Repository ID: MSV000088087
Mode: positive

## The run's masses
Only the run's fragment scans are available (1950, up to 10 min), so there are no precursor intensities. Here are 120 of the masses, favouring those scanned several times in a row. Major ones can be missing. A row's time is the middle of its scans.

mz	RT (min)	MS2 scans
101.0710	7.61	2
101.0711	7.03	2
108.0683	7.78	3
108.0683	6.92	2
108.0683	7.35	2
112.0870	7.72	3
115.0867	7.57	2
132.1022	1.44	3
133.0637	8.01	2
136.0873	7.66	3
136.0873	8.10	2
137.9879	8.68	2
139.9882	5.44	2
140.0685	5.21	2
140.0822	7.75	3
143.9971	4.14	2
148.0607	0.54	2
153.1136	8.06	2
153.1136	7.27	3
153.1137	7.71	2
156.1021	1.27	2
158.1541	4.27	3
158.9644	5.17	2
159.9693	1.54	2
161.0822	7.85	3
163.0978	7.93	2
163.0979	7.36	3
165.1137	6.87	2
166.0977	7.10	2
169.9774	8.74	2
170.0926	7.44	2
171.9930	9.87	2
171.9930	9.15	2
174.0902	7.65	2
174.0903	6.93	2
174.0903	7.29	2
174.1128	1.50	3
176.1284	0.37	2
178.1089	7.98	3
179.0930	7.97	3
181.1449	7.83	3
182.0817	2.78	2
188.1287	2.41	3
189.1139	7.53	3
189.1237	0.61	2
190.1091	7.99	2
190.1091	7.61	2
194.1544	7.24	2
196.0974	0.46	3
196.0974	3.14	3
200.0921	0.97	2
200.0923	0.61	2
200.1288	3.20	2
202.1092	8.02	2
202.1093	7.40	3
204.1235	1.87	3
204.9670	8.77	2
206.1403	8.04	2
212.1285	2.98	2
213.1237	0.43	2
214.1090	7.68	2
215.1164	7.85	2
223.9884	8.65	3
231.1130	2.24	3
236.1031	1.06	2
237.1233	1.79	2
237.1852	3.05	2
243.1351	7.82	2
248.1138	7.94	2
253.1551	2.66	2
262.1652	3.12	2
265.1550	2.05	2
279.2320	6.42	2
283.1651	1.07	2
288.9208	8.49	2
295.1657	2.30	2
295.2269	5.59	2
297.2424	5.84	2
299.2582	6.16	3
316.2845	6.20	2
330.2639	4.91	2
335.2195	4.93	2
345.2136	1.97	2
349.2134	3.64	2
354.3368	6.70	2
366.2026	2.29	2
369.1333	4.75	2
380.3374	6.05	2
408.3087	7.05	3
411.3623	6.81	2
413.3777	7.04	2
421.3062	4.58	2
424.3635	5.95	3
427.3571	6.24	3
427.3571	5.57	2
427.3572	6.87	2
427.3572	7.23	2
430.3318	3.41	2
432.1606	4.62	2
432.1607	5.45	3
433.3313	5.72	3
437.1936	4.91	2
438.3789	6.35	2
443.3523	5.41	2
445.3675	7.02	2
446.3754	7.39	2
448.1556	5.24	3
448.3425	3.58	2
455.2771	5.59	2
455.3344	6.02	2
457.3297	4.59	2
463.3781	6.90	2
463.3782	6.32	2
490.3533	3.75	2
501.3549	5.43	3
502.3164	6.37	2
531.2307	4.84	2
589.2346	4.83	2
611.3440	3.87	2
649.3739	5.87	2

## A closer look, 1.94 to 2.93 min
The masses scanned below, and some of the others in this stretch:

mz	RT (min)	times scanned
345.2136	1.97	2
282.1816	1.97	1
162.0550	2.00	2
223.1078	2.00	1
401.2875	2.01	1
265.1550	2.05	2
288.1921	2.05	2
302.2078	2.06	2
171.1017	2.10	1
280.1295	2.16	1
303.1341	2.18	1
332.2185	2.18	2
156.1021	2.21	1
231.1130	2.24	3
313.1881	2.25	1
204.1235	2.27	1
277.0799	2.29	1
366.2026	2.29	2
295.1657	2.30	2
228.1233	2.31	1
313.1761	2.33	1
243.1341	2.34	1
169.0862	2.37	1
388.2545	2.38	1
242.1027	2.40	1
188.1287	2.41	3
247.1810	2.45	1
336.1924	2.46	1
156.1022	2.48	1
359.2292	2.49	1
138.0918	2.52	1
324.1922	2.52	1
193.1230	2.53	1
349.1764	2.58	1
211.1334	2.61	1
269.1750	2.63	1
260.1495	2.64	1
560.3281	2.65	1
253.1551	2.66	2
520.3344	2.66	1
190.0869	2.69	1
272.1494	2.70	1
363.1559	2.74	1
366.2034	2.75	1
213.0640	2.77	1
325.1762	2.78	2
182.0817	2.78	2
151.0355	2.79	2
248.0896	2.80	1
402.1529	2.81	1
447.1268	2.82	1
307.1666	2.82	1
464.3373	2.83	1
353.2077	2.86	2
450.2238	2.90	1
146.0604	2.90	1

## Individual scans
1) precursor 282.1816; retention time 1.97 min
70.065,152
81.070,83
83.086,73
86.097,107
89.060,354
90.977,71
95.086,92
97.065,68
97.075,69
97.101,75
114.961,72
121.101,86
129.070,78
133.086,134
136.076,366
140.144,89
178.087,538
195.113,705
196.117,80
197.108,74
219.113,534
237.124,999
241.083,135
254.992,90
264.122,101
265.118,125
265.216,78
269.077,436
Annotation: C14H24N3O3+; most likely C14H20N2O3 as [M+NH4]+. No structure assigned.
Fragment ions:
  70.065: C4H8N+
  81.070: C6H9+
  83.086: C6H11+
  86.097: C5H12N+
  95.086: C7H11+
  97.065: C6H9O+
  97.075: C5H9N2+
  97.101: C7H13+
  121.101: C9H13+
  129.070: C10H9+
  136.076: C8H10NO+
  140.144: C9H18N+
  178.087: C10H12NO2+
  195.113: C10H15N2O2+ (loss of C4H9NO)
  197.108: C13H13N2+
  219.113: C12H15N2O2+
  237.124: C12H17N2O3+ (loss of C2H7N)

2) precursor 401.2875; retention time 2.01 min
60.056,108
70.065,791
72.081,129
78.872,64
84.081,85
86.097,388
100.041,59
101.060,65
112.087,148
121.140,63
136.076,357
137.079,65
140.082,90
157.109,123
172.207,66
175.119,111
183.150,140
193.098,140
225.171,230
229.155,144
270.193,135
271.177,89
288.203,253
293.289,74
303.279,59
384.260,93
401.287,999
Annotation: C18H37N6O4+; most likely C18H36N6O4 as [M+H]+. No structure assigned.
Fragment ions:
  70.065: C4H8N+
  72.081: C4H10N+
  84.081: C5H10N+
  86.097: C5H12N+
  101.060: C5H9O2+
  112.087: C5H10N3+
  136.076: C8H10NO+
  140.082: C6H10N3O+
  157.109: C6H13N4O+
  172.207: C11H26N+
  175.119: C6H15N4O2+
  183.150: C10H19N2O+
  193.098: C10H13N2O2+
  225.171: C11H21N4O+
  229.155: C11H21N2O3+
  270.193: C12H24N5O2+
  271.177: C12H23N4O3+
  288.203: C12H26N5O3+
  401.287: precursor

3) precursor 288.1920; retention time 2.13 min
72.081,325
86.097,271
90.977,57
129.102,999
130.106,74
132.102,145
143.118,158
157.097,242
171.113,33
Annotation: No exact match. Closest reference: ValylIsoleucine, CCC(C)C(NC(=O)C(N)C(C)C)C(=O)O ([M+H]+ 231.1703), shifted by +57.0215 (+C2H3NO). (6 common, 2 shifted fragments) So [M+H]+ of C13H25N3O4. The formula is firmer than the structure.
Fragment ions:
  72.081: C4H10N+
  86.097: C5H12N+
  129.102: C6H13N2O+
  132.102: C6H14NO2+
  143.118: C7H15N2O+

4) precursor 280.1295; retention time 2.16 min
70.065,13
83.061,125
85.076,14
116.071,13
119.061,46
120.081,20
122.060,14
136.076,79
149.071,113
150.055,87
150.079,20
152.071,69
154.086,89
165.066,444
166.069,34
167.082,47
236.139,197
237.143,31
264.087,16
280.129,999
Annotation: Ion formula probably C13H18N3O4+. This ion alone may not settle the call.
Fragment ions:
  83.061: C4H7N2+
  119.061: C7H7N2+
  120.081: C8H10N+
  136.076: C8H10NO+
  149.071: C8H9N2O+
  150.055: C8H8NO2+
  152.071: C8H10NO2+
  154.086: C8H12NO2+
  165.066: C8H9N2O2+
  167.082: C8H11N2O2+
  236.139: C12H18N3O2+ (loss of CO2)
  280.129: precursor

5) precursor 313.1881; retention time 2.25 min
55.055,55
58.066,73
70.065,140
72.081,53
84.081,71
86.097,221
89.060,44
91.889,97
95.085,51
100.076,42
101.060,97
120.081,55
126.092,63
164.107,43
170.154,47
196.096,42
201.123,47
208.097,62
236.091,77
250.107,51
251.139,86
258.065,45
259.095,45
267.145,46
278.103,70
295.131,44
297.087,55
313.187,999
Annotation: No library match. Formula: undetermined. Fragments with one fitting formula: 170.154 C10H20NO+, 164.107 C10H14NO+, 126.092 C7H12NO+, 120.081 C8H10N+, 101.060 C5H9O2+, 100.076 C5H10NO+, 95.085 C7H11+, 89.060 C4H9O2+, 86.097 C5H12N+, 84.081 C5H10N+, 72.081 C4H10N+, 70.065 C4H8N+, 58.066 C3H8N+, 55.055 C4H7+. Possible markers: 120.081 (phenylalanine immonium), 89.060 (polyethylene glycol unit), 86.097 (leucine or isoleucine immonium).

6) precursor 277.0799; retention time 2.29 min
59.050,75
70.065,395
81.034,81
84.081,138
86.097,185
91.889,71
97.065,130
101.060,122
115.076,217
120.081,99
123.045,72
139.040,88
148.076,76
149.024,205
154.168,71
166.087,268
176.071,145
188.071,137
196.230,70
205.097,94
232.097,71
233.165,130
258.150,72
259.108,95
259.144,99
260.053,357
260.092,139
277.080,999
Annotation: Ion formula C11H14N2NaO5+; adduct and structure open. This ion alone may not settle the call.
Fragment ions:
  59.050: C3H7O+
  70.065: C4H8N+
  81.034: C5H5O+
  84.081: C5H10N+
  86.097: C5H12N+
  97.065: C6H9O+
  101.060: C5H9O2+
  115.076: C6H11O2+
  120.081: C8H10N+
  123.045: C7H7O2+
  139.040: C7H7O3+
  148.076: C9H10NO+
  149.024: C8H5O3+
  166.087: C9H12NO2+
  176.071: C10H10NO2+
  188.071: C11H10NO2+
  260.053: C11H11NNaO5+ (loss of NH3)
  277.080: precursor

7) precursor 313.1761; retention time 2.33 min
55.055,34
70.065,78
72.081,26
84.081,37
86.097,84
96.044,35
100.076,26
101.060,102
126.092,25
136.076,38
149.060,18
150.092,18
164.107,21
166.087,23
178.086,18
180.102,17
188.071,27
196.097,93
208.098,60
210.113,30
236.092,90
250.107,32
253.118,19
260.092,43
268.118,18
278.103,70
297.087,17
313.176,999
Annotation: Ion formula C15H25N2O5+; adduct and structure open. This ion alone may not settle the call.
Fragment ions:
  55.055: C4H7+
  70.065: C4H8N+
  72.081: C4H10N+
  84.081: C5H10N+
  86.097: C5H12N+
  96.044: C5H6NO+
  100.076: C5H10NO+
  101.060: C5H9O2+
  126.092: C7H12NO+
  136.076: C8H10NO+
  149.060: C9H9O2+
  150.092: C9H12NO+
  164.107: C10H14NO+
  166.087: C9H12NO2+
  178.086: C10H12NO2+
  180.102: C10H14NO2+
  196.097: C10H14NO3+
  208.098: C11H14NO3+
  210.113: C11H16NO3+
  236.092: C12H14NO4+
  250.107: C13H16NO4+
  253.118: C12H17N2O4+ (loss of C3H8O)
  268.118: C13H18NO5+ (loss of C2H7N)
  313.176: precursor

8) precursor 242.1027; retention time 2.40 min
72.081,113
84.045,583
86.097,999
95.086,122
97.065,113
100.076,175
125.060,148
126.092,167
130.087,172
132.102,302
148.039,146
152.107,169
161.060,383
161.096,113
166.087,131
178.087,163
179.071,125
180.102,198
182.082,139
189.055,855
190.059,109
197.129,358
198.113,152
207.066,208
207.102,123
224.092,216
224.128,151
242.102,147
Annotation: Ion formula C11H16NO5+; adduct and structure open.
Possible structures for C11H15NO5 [M+H]+ (probability):
  2-[[(2E,4E)-hexa-2,4-dienoyl]amino]pentanedioic acid, CC=CC=CC(=O)NC(CCC(=O)O)C(=O)O, p=0.28
  other, p=0.72
Fragment ions:
  72.081: C4H10N+
  84.045: C4H6NO+
  86.097: C5H12N+
  95.086: C7H11+
  97.065: C6H9O+
  100.076: C5H10NO+
  125.060: C7H9O2+
  126.092: C7H12NO+
  130.087: C6H12NO2+
  148.039: C8H6NO2+
  152.107: C9H14NO+ (loss of C2H2O4)
  161.060: C10H9O2+
  166.087: C9H12NO2+ (loss of C2H4O3)
  178.087: C10H12NO2+ (loss of CH2O2 + H2O)
  179.071: C10H11O3+ (loss of CH5NO2)
  180.102: C10H14NO2+ (loss of CH2O3)
  182.082: C9H12NO3+ (loss of C2H4O2)
  189.055: C11H9O3+ (loss of 2 H2O + NH3)
  198.113: C10H16NO3+ (loss of CO2)
  207.066: C11H11O4+ (loss of H2O + NH3)
  224.092: C11H14NO4+ (loss of H2O)
  242.102: precursor

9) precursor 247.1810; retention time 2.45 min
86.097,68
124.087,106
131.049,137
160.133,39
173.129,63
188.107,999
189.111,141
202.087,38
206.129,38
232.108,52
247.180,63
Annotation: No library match. Ranked ion formulas (unconfirmed): C15H23N2O+ 0.17. Precursor loses C3H9N to 188.107. Fragments with one fitting formula: 86.097 C5H12N+.

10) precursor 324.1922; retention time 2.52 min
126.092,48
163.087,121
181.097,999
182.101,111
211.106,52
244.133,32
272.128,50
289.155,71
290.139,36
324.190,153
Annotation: Ion formula probably C16H26N3O4+. This ion alone may not settle the call.
Fragment ions:
  126.092: C7H12NO+
  163.087: C9H11N2O+
  181.097: C9H13N2O2+
  289.155: C16H21N2O3+ (loss of H2O + NH3)
  324.190: precursor

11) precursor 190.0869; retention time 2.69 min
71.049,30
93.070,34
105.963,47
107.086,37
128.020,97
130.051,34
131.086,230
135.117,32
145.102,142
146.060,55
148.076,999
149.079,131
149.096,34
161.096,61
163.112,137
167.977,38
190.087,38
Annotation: Ion formula probably C11H12NO2+.
Fragment ions:
  131.086: C10H11+ (loss of CHNO2)
  146.060: C9H8NO+ (loss of C2H4O)
  148.076: C9H10NO+ (loss of C2H2O)
  190.087: precursor

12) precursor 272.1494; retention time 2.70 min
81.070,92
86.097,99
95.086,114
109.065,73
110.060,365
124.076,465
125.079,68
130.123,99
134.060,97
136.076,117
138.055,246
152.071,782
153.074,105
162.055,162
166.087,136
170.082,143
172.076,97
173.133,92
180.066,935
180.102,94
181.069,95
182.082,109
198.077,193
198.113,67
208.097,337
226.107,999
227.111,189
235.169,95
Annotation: C13H22NO5+; most likely C13H21NO5 as [M+H]+. No structure assigned.
Fragment ions:
  81.070: C6H9+
  86.097: C5H12N+
  95.086: C7H11+
  109.065: C7H9O+
  110.060: C6H8NO+
  124.076: C7H10NO+
  130.123: C7H16NO+
  134.060: C8H8NO+
  136.076: C8H10NO+
  138.055: C7H8NO2+
  152.071: C8H10NO2+
  166.087: C9H12NO2+
  170.082: C8H12NO3+
  172.076: C11H10NO+
  180.102: C10H14NO2+ (loss of C3H8O3)
  182.082: C9H12NO3+ (loss of C4H10O2)
  198.077: C9H12NO4+ (loss of C4H10O)
  198.113: C10H16NO3+ (loss of C3H6O2)
  208.097: C11H14NO3+
  226.107: C11H16NO4+ (loss of C2H6O)

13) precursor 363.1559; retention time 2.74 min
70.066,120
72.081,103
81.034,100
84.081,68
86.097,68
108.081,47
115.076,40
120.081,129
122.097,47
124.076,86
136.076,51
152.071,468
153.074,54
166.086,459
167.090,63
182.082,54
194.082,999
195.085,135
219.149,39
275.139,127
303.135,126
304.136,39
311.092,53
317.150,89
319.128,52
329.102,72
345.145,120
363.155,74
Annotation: C18H23N2O6+; most likely C18H22N2O6 as [M+H]+. No structure assigned.
Fragment ions:
  70.066: C4H8N+
  72.081: C4H10N+
  81.034: C5H5O+
  84.081: C5H10N+
  86.097: C5H12N+
  108.081: C7H10N+
  120.081: C8H10N+
  122.097: C8H12N+
  124.076: C7H10NO+
  136.076: C8H10NO+
  152.071: C8H10NO2+
  166.086: C9H12NO2+
  182.082: C9H12NO3+
  194.082: C10H12NO3+
  275.139: C15H19N2O3+ (loss of C3H4O3)
  303.135: C16H19N2O4+ (loss of C2H4O2)
  317.150: C17H21N2O4+ (loss of CH2O2)
  345.145: C18H21N2O5+ (loss of H2O)
  363.155: precursor

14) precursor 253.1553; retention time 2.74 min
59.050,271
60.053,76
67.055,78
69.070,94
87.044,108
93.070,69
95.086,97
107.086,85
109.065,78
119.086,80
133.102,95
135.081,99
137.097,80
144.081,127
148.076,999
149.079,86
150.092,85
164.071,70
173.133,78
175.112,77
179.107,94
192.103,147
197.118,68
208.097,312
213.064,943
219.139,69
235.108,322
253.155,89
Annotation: Ion formula probably C13H21N2O3+. This scan alone may not settle the call.
Fragment ions:
  59.050: C3H7O+
  67.055: C5H7+
  69.070: C5H9+
  87.044: C4H7O2+
  93.070: C7H9+
  95.086: C7H11+
  107.086: C8H11+
  109.065: C7H9O+
  119.086: C9H11+
  133.102: C10H13+
  135.081: C9H11O+
  137.097: C9H13O+
  144.081: C10H10N+
  148.076: C9H10NO+
  150.092: C9H12NO+
  164.071: C9H10NO2+ (loss of C4H11NO)
  175.112: C12H15O+ (loss of CH6N2O2)
  179.107: C11H15O2+ (loss of C2H6N2O)
  192.103: C11H14NO2+ (loss of C2H7NO)
  197.118: C11H17O3+ (loss of C2H4N2)
  208.097: C11H14NO3+ (loss of C2H7N)
  253.155: precursor

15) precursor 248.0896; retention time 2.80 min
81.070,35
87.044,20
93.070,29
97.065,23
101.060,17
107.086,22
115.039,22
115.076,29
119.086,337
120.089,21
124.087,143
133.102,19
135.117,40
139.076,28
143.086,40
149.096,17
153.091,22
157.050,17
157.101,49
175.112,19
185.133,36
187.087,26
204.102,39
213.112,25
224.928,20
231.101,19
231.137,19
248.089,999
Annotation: C11H15NNaO4+; most likely C11H15NO4 as [M+Na]+. No structure assigned. This ion alone may not settle the call.
Fragment ions:
  81.070: C6H9+
  87.044: C4H7O2+
  93.070: C7H9+
  97.065: C6H9O+
  101.060: C5H9O2+
  107.086: C8H11+
  115.039: C5H7O3+
  115.076: C6H11O2+
  119.086: C9H11+
  133.102: C10H13+
  135.117: C10H15+
  139.076: C8H11O2+
  149.096: C10H13O+ (loss of CH2NNaO3)
  153.091: C9H13O2+ (loss of C2H2NNaO2)
  157.050: C7H9O4+ (loss of C4H6NNa)
  248.089: precursor

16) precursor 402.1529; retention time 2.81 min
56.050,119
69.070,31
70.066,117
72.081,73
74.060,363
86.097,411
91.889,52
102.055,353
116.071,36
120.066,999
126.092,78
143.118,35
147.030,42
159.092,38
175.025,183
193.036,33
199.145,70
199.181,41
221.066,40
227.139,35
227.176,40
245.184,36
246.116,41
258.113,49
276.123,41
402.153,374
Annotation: Ion formula probably C19H25NNaO7+. This ion alone may not settle the call.
Fragment ions:
  56.050: C3H6N+
  70.066: C4H8N+
  72.081: C4H10N+
  74.060: C3H8NO+
  86.097: C5H12N+
  102.055: C4H8NO2+
  120.066: C4H10NO3+
  126.092: C7H12NO+
  147.030: C5H7O5+
  175.025: C6H7O6+
  258.113: C15H16NO3+
  276.123: C15H18NO4+
  402.153: precursor

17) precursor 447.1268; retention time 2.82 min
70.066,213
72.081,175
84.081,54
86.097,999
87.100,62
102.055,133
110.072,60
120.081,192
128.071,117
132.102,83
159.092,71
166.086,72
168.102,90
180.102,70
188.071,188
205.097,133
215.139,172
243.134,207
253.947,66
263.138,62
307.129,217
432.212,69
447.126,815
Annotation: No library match. Formula: undetermined. Fragments with one fitting formula: 168.102 C9H14NO2+, 159.092 C10H11N2+, 132.102 C6H14NO2+, 128.071 C6H10NO2+, 120.081 C8H10N+, 110.072 C5H8N3+, 102.055 C4H8NO2+, 86.097 C5H12N+, 84.081 C5H10N+, 72.081 C4H10N+, 70.066 C4H8N+. Possible markers: 120.081 (phenylalanine immonium), 86.097 (leucine or isoleucine immonium), 70.066 (proline immonium).

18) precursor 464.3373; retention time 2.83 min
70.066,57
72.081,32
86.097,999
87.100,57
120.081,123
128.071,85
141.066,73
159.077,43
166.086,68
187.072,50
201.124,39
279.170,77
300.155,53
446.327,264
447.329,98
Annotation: C27H46NO5+; most likely C27H45NO5 as [M+H]+. No structure assigned.
Possible structures for C27H45NO5 [M+H]+ (probability):
  CC1CCC2N(C1)CC1C(C(O)CC3(O)C1CC1C3CC(O)C3CC(O)CCC31C)C2(C)O, p=0.18
  other, p=0.82
Fragment ions:
  70.066: C4H8N+
  86.097: C5H12N+
  120.081: C8H10N+
  128.071: C6H10NO2+
  166.086: C9H12NO2+
  446.327: C27H44NO4+ (loss of H2O)

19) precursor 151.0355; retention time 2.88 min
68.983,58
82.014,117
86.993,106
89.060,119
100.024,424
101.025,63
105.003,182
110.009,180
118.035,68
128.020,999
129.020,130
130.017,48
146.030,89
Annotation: Likely magnesium adduct ion: MgC5H7N2O2+.

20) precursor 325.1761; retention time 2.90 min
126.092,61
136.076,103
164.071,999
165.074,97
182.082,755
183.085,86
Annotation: Ion formula probably C16H25N2O5+. This ion alone may not settle the call.
Fragment ions:
  126.092: C7H12NO+
  136.076: C8H10NO+
  164.071: C9H10NO2+
  182.082: C9H12NO3+

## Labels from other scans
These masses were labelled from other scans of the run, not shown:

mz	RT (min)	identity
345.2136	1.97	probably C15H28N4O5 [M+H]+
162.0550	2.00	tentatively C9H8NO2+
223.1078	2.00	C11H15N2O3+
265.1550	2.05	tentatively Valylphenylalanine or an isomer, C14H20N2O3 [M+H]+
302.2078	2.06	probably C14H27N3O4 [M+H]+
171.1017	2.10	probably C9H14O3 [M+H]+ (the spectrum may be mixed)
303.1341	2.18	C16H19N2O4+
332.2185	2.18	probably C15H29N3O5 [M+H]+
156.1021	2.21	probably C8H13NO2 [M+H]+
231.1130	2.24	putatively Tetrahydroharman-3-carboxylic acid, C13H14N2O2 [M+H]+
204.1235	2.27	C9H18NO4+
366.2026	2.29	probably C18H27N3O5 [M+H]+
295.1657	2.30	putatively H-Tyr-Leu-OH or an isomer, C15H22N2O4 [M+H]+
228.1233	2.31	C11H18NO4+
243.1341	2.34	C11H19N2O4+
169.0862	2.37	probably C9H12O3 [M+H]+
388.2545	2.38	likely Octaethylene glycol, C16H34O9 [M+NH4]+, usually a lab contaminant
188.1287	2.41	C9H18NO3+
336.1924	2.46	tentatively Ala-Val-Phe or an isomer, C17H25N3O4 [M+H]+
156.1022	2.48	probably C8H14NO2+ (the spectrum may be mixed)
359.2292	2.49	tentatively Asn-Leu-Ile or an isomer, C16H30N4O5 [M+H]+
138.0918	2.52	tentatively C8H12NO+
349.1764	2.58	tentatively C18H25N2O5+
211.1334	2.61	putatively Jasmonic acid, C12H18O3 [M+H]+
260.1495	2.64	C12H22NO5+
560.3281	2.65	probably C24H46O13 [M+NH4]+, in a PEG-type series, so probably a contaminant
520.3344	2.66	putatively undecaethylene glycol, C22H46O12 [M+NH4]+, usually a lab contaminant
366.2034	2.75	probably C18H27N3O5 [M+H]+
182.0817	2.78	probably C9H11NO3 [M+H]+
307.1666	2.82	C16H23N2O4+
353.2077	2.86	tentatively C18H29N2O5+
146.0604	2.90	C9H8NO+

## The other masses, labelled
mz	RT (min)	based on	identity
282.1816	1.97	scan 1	probably C14H20N2O3 [M+NH4]+
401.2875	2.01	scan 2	probably C18H36N6O4 [M+H]+
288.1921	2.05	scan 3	probably C13H25N3O4 [M+H]+
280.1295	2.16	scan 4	tentatively C13H18N3O4+
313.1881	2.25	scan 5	unassigned
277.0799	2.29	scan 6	probably C11H14N2NaO5+
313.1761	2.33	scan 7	probably C15H25N2O5+
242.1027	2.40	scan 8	C11H16NO5+
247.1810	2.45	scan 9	unassigned
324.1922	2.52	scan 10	tentatively C16H26N3O4+
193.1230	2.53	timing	probably [M+H-H2O]+ of the molecule that gives 211.1334 (putatively Jasmonic acid)
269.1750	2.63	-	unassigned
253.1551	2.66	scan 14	tentatively C13H21N2O3+
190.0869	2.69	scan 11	tentatively C11H12NO2+
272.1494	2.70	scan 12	probably C13H21NO5 [M+H]+
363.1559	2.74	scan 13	probably C18H22N2O6 [M+H]+
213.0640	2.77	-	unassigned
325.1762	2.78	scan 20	tentatively C16H25N2O5+
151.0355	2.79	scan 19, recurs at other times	probably a magnesium adduct ion (perhaps background, or a peak's tail)
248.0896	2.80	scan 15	probably C11H15NO4 [M+Na]+
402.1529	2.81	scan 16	tentatively C19H25NNaO7+
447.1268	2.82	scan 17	unassigned
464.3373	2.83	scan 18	probably C27H45NO5 [M+H]+
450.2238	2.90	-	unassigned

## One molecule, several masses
- At 2.61 min, 2 masses probably come from one molecule, putatively Jasmonic acid (C12H18O3): 211.1334 [M+H]+ and 193.1230 [M+H-H2O]+.